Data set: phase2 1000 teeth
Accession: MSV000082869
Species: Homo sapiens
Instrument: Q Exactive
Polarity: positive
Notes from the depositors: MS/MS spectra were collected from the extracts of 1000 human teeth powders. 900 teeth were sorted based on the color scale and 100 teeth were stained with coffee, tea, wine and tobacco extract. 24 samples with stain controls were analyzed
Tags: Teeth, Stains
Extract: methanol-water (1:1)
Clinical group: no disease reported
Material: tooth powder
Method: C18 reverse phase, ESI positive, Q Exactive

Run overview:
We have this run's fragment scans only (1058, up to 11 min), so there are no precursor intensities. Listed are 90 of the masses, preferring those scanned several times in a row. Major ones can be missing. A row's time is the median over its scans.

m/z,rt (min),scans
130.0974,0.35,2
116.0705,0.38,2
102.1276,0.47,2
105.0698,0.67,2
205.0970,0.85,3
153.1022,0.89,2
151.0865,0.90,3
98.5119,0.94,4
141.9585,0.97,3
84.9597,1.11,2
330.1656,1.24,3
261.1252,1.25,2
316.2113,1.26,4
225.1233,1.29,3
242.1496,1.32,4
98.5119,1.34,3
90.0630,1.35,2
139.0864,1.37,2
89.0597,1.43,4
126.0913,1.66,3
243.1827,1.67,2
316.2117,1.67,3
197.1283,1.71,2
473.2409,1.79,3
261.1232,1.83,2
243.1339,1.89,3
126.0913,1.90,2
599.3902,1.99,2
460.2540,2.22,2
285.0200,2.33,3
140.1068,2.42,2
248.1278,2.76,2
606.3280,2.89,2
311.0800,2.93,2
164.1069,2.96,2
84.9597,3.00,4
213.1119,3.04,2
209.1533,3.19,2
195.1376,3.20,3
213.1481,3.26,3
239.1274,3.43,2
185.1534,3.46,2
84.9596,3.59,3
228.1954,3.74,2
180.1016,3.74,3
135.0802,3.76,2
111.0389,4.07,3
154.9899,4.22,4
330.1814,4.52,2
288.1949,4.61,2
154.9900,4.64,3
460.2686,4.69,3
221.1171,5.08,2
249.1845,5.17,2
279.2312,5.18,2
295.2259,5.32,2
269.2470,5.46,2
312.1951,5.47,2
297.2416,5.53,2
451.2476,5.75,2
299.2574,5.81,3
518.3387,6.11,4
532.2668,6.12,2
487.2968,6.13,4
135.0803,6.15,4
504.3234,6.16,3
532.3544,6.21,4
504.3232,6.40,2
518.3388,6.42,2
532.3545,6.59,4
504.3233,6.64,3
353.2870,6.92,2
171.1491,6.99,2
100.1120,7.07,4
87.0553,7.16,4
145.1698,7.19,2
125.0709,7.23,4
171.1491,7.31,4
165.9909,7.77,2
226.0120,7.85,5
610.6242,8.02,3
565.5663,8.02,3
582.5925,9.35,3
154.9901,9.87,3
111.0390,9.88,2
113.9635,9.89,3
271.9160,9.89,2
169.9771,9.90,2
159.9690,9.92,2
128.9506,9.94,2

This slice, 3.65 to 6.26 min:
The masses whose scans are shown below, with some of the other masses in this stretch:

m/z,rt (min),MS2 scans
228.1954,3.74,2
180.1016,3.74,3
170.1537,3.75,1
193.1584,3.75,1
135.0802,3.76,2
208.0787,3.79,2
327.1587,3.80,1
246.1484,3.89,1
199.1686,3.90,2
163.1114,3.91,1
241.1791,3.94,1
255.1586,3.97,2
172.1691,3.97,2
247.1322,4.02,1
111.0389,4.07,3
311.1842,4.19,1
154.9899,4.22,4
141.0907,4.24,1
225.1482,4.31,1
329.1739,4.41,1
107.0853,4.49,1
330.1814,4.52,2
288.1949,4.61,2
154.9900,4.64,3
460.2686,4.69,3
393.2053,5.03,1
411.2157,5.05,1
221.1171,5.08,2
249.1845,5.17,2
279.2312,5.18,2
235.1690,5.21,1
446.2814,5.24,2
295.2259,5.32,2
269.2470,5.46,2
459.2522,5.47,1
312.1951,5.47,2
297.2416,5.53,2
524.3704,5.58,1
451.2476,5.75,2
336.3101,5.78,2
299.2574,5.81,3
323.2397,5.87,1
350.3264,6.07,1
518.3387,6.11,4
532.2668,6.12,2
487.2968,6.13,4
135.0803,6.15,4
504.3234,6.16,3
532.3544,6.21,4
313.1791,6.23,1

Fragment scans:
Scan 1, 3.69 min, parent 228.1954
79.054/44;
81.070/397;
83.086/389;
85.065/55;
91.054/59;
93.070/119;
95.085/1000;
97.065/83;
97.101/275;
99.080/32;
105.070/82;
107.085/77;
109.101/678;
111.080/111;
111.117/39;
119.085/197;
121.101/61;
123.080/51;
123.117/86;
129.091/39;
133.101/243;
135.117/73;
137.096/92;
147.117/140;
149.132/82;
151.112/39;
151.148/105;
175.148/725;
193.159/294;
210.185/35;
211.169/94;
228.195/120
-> Composition C13H26NO2+; not identified further. Likely class: Fatty Acyls.
Assigned peaks: 228.195 C13H26NO2+ (precursor); 211.169 C13H23O2+ (loss of NH3); 193.159 C13H21O+ (loss of H2O + NH3); 175.148 C13H19+ (loss of 2 H2O + NH3); 151.148 C11H19+ (loss of C2H7NO2); 149.132 C11H17+; 147.117 C11H15+; 135.117 C10H15+; 133.101 C10H13+; 123.117 C9H15+; 123.080 C8H11O+; 121.101 C9H13+; 119.085 C9H11+; 111.080 C7H11O+; 109.101 C8H13+; 107.085 C8H11+; 105.070 C8H9+; 97.101 C7H13+; 97.065 C6H9O+; 95.085 C7H11+; 93.070 C7H9+; 91.054 C7H7+; 85.065 C5H9O+; 83.086 C6H11+; 81.070 C6H9+; 79.054 C6H7+

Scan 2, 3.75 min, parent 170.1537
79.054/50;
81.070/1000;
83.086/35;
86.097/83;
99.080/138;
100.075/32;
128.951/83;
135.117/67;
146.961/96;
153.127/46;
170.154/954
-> Composition C10H20NO+; not identified further.
Assigned peaks: 170.154 C10H20NO+ (precursor); 153.127 C10H17O+ (loss of NH3); 135.117 C10H15+ (loss of H2O + NH3); 99.080 C6H11O+ (loss of C4H9N); 86.097 C5H12N+ (loss of C5H8O); 81.070 C6H9+ (loss of C4H11NO); 79.054 C6H7+

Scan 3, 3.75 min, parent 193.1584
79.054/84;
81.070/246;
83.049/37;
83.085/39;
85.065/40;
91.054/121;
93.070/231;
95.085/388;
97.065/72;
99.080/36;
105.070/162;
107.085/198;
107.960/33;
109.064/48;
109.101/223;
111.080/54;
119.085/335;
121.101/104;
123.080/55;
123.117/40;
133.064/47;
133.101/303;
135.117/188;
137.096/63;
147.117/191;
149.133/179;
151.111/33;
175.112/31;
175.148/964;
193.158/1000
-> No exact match. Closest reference: 12-Hydroxy lauric acid, O=C(O)CCCCCCCCCCCO ([M+H-2H2O]+ 181.1587), shifted by +12.0000 (+C). Ion formula C13H21O+. The scaffold is a hypothesis.
Assigned peaks: 193.158 C13H21O+ (precursor); 175.148 C13H19+ (loss of H2O); 151.111 C10H15O+ (loss of C3H6); 149.133 C11H17+ (loss of C2H4O); 147.117 C11H15+ (loss of C2H6O); 137.096 C9H13O+ (loss of C4H8); 135.117 C10H15+ (loss of C3H6O); 133.101 C10H13+ (loss of C3H8O); 123.117 C9H15+ (loss of C4H6O); 123.080 C8H11O+ (loss of C5H10); 121.101 C9H13+ (loss of C4H8O); 119.085 C9H11+ (loss of C4H10O); 111.080 C7H11O+ (loss of C6H10); 109.101 C8H13+ (loss of C5H8O); 109.064 C7H9O+ (loss of C6H12); 107.085 C8H11+ (loss of C5H10O); 105.070 C8H9+ (loss of C5H12O); 99.080 C6H11O+ (loss of C7H10); 97.065 C6H9O+ (loss of C7H12); 95.085 C7H11+ (loss of C6H10O); 93.070 C7H9+; 91.054 C7H7+; 85.065 C5H9O+; 83.085 C6H11+; 83.049 C5H7O+; 81.070 C6H9+; 79.054 C6H7+

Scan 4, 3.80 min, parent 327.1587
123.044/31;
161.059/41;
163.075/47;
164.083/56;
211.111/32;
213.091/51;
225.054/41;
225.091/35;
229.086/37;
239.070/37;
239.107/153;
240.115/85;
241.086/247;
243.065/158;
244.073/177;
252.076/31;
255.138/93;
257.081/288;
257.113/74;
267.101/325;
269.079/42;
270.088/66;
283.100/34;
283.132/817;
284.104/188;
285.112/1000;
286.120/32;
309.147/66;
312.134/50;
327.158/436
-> Composition C20H23O4+; not identified further.
Assigned peaks: 327.158 C20H23O4+ (precursor); 309.147 C20H21O3+ (loss of H2O); 285.112 C17H17O4+ (loss of C3H6); 284.104 C17H16O4+•; 283.132 C18H19O3+ (loss of C2H4O); 267.101 C17H15O3+ (loss of C3H8O); 257.081 C15H13O4+ (loss of C5H10); 255.138 C17H19O2+ (loss of C3H4O2); 244.073 C14H12O4+•; 243.065 C14H11O4+ (loss of C6H12); 241.086 C15H13O3+ (loss of C5H10O); 239.107 C16H15O2+ (loss of C4H8O2); 225.054 C14H9O3+; 213.091 C14H13O2+; 163.075 C10H11O2+; 161.059 C10H9O2+

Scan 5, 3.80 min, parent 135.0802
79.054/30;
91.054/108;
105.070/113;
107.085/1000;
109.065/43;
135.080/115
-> Composition C9H11O+; not identified further.
Assigned peaks: 135.080 C9H11O+ (precursor); 109.065 C7H9O+ (loss of C2H2); 107.085 C8H11+ (loss of CO); 105.070 C8H9+ (loss of CH2O); 91.054 C7H7+ (loss of C2H4O)

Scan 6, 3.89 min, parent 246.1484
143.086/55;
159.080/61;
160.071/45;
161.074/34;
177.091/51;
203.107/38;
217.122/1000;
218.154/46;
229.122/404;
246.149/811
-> Composition C15H20NO2+; not identified further.
Assigned peaks: 246.149 C15H20NO2+ (precursor); 229.122 C15H17O2+ (loss of NH3); 218.154 C14H20NO+ (loss of CO); 217.122 C14H17O2+ (loss of CH3N); 177.091 C11H13O2+ (loss of C4H7N); 159.080 C11H11O+ (loss of C4H9NO); 143.086 C11H11+

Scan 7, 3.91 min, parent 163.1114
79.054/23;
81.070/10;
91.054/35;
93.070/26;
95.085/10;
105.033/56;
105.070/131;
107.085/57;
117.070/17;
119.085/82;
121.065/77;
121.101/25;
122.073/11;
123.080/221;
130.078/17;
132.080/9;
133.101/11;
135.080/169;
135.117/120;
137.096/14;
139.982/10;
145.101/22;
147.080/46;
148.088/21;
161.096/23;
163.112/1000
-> Composition C11H15O+; not identified further.
Assigned peaks: 163.112 C11H15O+ (precursor); 147.080 C10H11O+ (loss of CH4); 145.101 C11H13+ (loss of H2O); 137.096 C9H13O+ (loss of C2H2); 135.117 C10H15+ (loss of CO); 135.080 C9H11O+ (loss of C2H4); 133.101 C10H13+ (loss of CH2O); 123.080 C8H11O+ (loss of C3H4); 121.101 C9H13+ (loss of C2H2O); 121.065 C8H9O+ (loss of C3H6); 119.085 C9H11+ (loss of C2H4O); 117.070 C9H9+ (loss of C2H6O); 107.085 C8H11+ (loss of C3H4O); 105.070 C8H9+ (loss of C3H6O); 105.033 C7H5O+ (loss of C4H10); 95.085 C7H11+ (loss of C4H4O); 93.070 C7H9+ (loss of C4H6O); 91.054 C7H7+ (loss of C4H8O); 81.070 C6H9+ (loss of C5H6O); 79.054 C6H7+ (loss of C5H8O)

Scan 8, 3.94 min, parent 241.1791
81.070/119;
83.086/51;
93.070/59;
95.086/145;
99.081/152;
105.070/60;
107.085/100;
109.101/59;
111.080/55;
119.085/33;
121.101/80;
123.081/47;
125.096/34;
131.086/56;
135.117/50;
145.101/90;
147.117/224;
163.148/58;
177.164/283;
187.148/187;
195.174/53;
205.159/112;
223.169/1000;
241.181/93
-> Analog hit: FA 18:2;O | [M+H]+ | delta -56.0626 | -C4H8. Ion C14H25O3+, neutral C14H24O3. Most simply C4H8 fewer (shorter chain), position undetermined. The link is tentative.
Assigned peaks: 241.181 C14H25O3+ (precursor); 223.169 C14H23O2+ (loss of H2O); 205.159 C14H21O+ (loss of 2 H2O); 195.174 C13H23O+ (loss of CH2O2); 187.148 C14H19+ (loss of 3 H2O); 177.164 C13H21+ (loss of CH2O2 + H2O); 163.148 C12H19+ (loss of C2H6O3); 147.117 C11H15+; 145.101 C11H13+; 135.117 C10H15+; 131.086 C10H11+; 125.096 C8H13O+; 123.081 C8H11O+; 121.101 C9H13+; 119.085 C9H11+; 111.080 C7H11O+; 109.101 C8H13+; 107.085 C8H11+; 105.070 C8H9+; 99.081 C6H11O+; 95.086 C7H11+; 93.070 C7H9+; 83.086 C6H11+; 81.070 C6H9+

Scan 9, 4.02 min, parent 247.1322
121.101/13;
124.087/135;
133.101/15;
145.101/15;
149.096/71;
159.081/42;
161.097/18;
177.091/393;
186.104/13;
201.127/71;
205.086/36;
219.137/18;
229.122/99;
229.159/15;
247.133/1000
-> Composition C15H19O3+; not identified further.
Assigned peaks: 247.133 C15H19O3+ (precursor); 229.122 C15H17O2+ (loss of H2O); 219.137 C14H19O2+ (loss of CO); 205.086 C12H13O3+ (loss of C3H6); 201.127 C14H17O+ (loss of CH2O2); 177.091 C11H13O2+ (loss of C4H6O); 161.097 C11H13O+ (loss of C4H6O2); 159.081 C11H11O+ (loss of C4H8O2); 149.096 C10H13O+ (loss of C5H6O2)

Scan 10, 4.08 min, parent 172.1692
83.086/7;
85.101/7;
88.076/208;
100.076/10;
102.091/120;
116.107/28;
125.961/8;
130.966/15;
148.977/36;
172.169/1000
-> C10H22NO+; most likely C10H21NO as [M+H]+. No structure assigned.
Chance of each structure for C10H21NO [M+H]+: Decanamide, CCCCCCCCCC(N)=O (0.12); N,N-Dimethyloctanamide, CCCCCCCC(=O)N(C)C (0.07); other (0.81)
Assigned peaks: 172.169 C10H22NO+ (precursor); 116.107 C6H14NO+ (loss of C4H8); 102.091 C5H12NO+ (loss of C5H10); 100.076 C5H10NO+ (loss of C5H12); 88.076 C4H10NO+ (loss of C6H12)

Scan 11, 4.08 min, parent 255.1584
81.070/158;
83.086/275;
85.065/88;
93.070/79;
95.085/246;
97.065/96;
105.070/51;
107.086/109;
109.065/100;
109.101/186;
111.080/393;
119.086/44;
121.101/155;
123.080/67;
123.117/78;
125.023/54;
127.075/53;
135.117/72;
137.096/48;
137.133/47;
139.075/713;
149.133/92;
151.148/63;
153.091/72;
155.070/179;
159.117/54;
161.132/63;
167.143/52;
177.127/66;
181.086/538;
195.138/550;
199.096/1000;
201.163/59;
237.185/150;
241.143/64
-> Composition C14H23O4+; not identified further.
Assigned peaks: 241.143 C13H21O4+ (loss of CH2); 199.096 C10H15O4+ (loss of C4H8); 195.138 C12H19O2+ (loss of C2H4O2); 181.086 C10H13O3+ (loss of C4H10O); 177.127 C12H17O+ (loss of C2H6O3); 167.143 C11H19O+ (loss of C3H4O3); 161.132 C12H17+ (loss of C2H6O4); 159.117 C12H15+; 155.070 C8H11O3+; 153.091 C9H13O2+; 151.148 C11H19+; 149.133 C11H17+; 139.075 C8H11O2+; 137.133 C10H17+; 137.096 C9H13O+; 135.117 C10H15+; 127.075 C7H11O2+; 125.023 C6H5O3+; 123.117 C9H15+; 123.080 C8H11O+; 121.101 C9H13+; 119.086 C9H11+; 111.080 C7H11O+; 109.101 C8H13+; 109.065 C7H9O+; 107.086 C8H11+; 105.070 C8H9+; 97.065 C6H9O+; 95.085 C7H11+; 93.070 C7H9+; 85.065 C5H9O+; 83.086 C6H11+; 81.070 C6H9+

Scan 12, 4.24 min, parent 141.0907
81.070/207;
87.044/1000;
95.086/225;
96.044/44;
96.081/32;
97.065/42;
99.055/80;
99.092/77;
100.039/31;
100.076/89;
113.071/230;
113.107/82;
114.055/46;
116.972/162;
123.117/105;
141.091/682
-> Composition C8H13O2+; not identified further.
Assigned peaks: 141.091 C8H13O2+ (precursor); 97.065 C6H9O+ (loss of C2H4O); 95.086 C7H11+ (loss of CH2O2); 87.044 C4H7O2+ (loss of C4H6); 81.070 C6H9+ (loss of C2H4O2)

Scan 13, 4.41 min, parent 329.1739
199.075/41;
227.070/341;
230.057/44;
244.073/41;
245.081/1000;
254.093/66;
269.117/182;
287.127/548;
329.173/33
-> Composition C20H25O4+; not identified further.
Assigned peaks: 329.173 C20H25O4+ (precursor); 287.127 C17H19O4+ (loss of C3H6); 269.117 C17H17O3+ (loss of C3H8O); 245.081 C14H13O4+ (loss of C6H12); 227.070 C14H11O3+; 199.075 C13H11O2+

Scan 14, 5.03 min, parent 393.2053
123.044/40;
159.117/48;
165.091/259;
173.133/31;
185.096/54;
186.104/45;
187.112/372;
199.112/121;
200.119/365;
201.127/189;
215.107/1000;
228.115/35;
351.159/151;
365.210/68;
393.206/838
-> Best ion formula, uncertain: C25H29O4+.
Assigned peaks: 393.206 C25H29O4+ (precursor); 365.210 C24H29O3+ (loss of CO); 351.159 C22H23O4+ (loss of C3H6); 215.107 C14H15O2+; 201.127 C14H17O+; 200.119 C14H16O+•; 199.112 C14H15O+; 187.112 C13H15O+; 185.096 C13H13O+; 165.091 C10H13O2+; 159.117 C12H15+; 123.044 C7H7O2+

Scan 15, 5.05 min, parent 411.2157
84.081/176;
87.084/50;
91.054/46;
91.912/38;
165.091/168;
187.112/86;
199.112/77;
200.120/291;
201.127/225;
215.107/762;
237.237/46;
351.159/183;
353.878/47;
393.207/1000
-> The ion is best explained as C25H31O5+.
Assigned peaks: 393.207 C25H29O4+ (loss of H2O); 351.159 C22H23O4+ (loss of C3H8O); 215.107 C14H15O2+; 201.127 C14H17O+; 200.120 C14H16O+•; 199.112 C14H15O+; 187.112 C13H15O+; 165.091 C10H13O2+; 91.054 C7H7+

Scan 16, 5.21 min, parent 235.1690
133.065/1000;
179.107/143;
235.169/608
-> Composition C15H23O2+; not identified further.
Assigned peaks: 235.169 C15H23O2+ (precursor); 179.107 C11H15O2+ (loss of C4H8); 133.065 C9H9O+

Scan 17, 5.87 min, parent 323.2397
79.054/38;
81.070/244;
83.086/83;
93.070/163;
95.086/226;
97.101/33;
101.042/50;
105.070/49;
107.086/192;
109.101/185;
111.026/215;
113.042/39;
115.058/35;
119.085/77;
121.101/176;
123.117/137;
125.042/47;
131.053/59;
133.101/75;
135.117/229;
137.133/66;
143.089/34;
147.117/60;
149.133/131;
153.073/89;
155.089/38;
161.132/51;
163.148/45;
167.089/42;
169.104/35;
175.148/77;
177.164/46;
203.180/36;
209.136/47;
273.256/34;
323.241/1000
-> Best formula C20H34OS as [M+H]+; not identified further.
Assigned peaks: 323.241 C20H35OS+ (precursor); 209.136 C13H21S+; 203.180 C15H23+; 177.164 C13H21+; 175.148 C13H19+; 169.104 C10H17S+; 167.089 C10H15S+; 163.148 C12H19+; 161.132 C12H17+; 155.089 C9H15S+; 153.073 C9H13S+; 149.133 C11H17+; 147.117 C11H15+; 143.089 C8H15S+; 137.133 C10H17+; 135.117 C10H15+; 133.101 C10H13+; 131.053 C6H11OS+; 125.042 C7H9S+; 123.117 C9H15+; 121.101 C9H13+; 119.085 C9H11+; 115.058 C6H11S+; 113.042 C6H9S+; 111.026 C6H7S+; 109.101 C8H13+; 107.086 C8H11+; 105.070 C8H9+; 101.042 C5H9S+; 97.101 C7H13+; 95.086 C7H11+; 93.070 C7H9+; 83.086 C6H11+; 81.070 C6H9+; 79.054 C6H7+

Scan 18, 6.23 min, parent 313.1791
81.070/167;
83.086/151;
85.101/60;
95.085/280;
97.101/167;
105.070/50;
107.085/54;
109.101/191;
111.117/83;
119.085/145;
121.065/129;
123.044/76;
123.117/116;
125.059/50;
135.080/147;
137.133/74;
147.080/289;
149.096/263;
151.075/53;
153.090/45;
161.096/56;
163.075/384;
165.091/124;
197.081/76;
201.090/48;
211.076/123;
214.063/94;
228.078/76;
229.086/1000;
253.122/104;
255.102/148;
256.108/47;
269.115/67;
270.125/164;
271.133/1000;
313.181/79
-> Composition C20H25O3+; not identified further.
Assigned peaks: 313.181 C20H25O3+ (precursor); 271.133 C17H19O3+ (loss of C3H6); 270.125 C17H18O3+•; 255.102 C16H15O3+ (loss of C4H10); 253.122 C17H17O2+ (loss of C3H8O); 229.086 C14H13O3+ (loss of C6H12); 211.076 C14H11O2+; 165.091 C10H13O2+; 163.075 C10H11O2+; 161.096 C11H13O+; 153.090 C9H13O2+; 151.075 C9H11O2+; 149.096 C10H13O+; 147.080 C10H11O+; 137.133 C10H17+; 135.080 C9H11O+; 125.059 C7H9O2+; 123.117 C9H15+; 123.044 C7H7O2+; 121.065 C8H9O+; 119.085 C9H11+; 111.117 C8H15+; 109.101 C8H13+; 107.085 C8H11+; 105.070 C8H9+; 97.101 C7H13+; 95.085 C7H11+; 85.101 C6H13+; 83.086 C6H11+; 81.070 C6H9+

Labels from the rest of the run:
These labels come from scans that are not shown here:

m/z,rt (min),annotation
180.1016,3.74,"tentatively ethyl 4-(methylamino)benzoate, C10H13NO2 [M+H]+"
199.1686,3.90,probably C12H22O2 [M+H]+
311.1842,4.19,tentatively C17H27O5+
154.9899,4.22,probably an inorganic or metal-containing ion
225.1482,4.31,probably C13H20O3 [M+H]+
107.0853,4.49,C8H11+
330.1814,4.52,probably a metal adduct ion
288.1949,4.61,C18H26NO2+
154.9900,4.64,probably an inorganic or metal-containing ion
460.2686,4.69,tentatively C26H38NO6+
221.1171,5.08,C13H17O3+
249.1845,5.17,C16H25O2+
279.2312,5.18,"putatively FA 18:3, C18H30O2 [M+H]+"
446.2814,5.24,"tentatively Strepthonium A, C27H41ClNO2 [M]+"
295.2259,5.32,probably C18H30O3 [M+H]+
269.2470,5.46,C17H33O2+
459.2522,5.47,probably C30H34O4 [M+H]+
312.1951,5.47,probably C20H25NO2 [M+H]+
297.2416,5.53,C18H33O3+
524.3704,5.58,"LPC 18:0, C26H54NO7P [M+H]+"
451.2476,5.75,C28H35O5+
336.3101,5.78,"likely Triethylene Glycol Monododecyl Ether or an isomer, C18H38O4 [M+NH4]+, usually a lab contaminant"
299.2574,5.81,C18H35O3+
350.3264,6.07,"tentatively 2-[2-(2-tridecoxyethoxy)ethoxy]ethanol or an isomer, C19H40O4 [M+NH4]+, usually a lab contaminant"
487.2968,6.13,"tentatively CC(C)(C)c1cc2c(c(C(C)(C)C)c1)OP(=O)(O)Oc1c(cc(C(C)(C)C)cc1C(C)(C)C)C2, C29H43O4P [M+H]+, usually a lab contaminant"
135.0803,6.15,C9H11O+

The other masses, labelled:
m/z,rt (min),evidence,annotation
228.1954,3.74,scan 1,C13H26NO2+
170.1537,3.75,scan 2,C10H20NO+
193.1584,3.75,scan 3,C13H21O+
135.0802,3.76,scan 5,C9H11O+
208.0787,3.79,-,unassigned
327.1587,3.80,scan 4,C20H23O4+
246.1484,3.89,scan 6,C15H20NO2+
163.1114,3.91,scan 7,C11H15O+
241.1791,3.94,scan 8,probably C14H24O3 [M+H]+
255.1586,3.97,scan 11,C14H23O4+
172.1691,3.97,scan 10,probably C10H21NO [M+H]+
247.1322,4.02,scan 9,C15H19O3+
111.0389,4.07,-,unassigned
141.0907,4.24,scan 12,C8H13O2+
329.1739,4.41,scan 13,C20H25O4+
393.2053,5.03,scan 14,tentatively C25H29O4+
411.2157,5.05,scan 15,C25H31O5+
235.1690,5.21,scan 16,C15H23O2+
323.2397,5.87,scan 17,probably C20H34OS [M+H]+
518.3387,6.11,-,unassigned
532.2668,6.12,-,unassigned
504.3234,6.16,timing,"probably [M+NH4]+ of the molecule that gives 487.2968 (C29H43O4P), usually a lab contaminant"
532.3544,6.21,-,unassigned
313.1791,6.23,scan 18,C20H25O3+

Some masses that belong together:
- At 6.13 min, 2 masses probably come from one molecule, tentatively CC(C)(C)c1cc2c(c(C(C)(C)C)c1)OP(=O)(O)Oc1c(cc(C(C)(C)C)cc1C(C)(C)C)C2 (C29H43O4P), usually a lab contaminant: 487.2968 [M+H]+ and 504.3234 [M+NH4]+.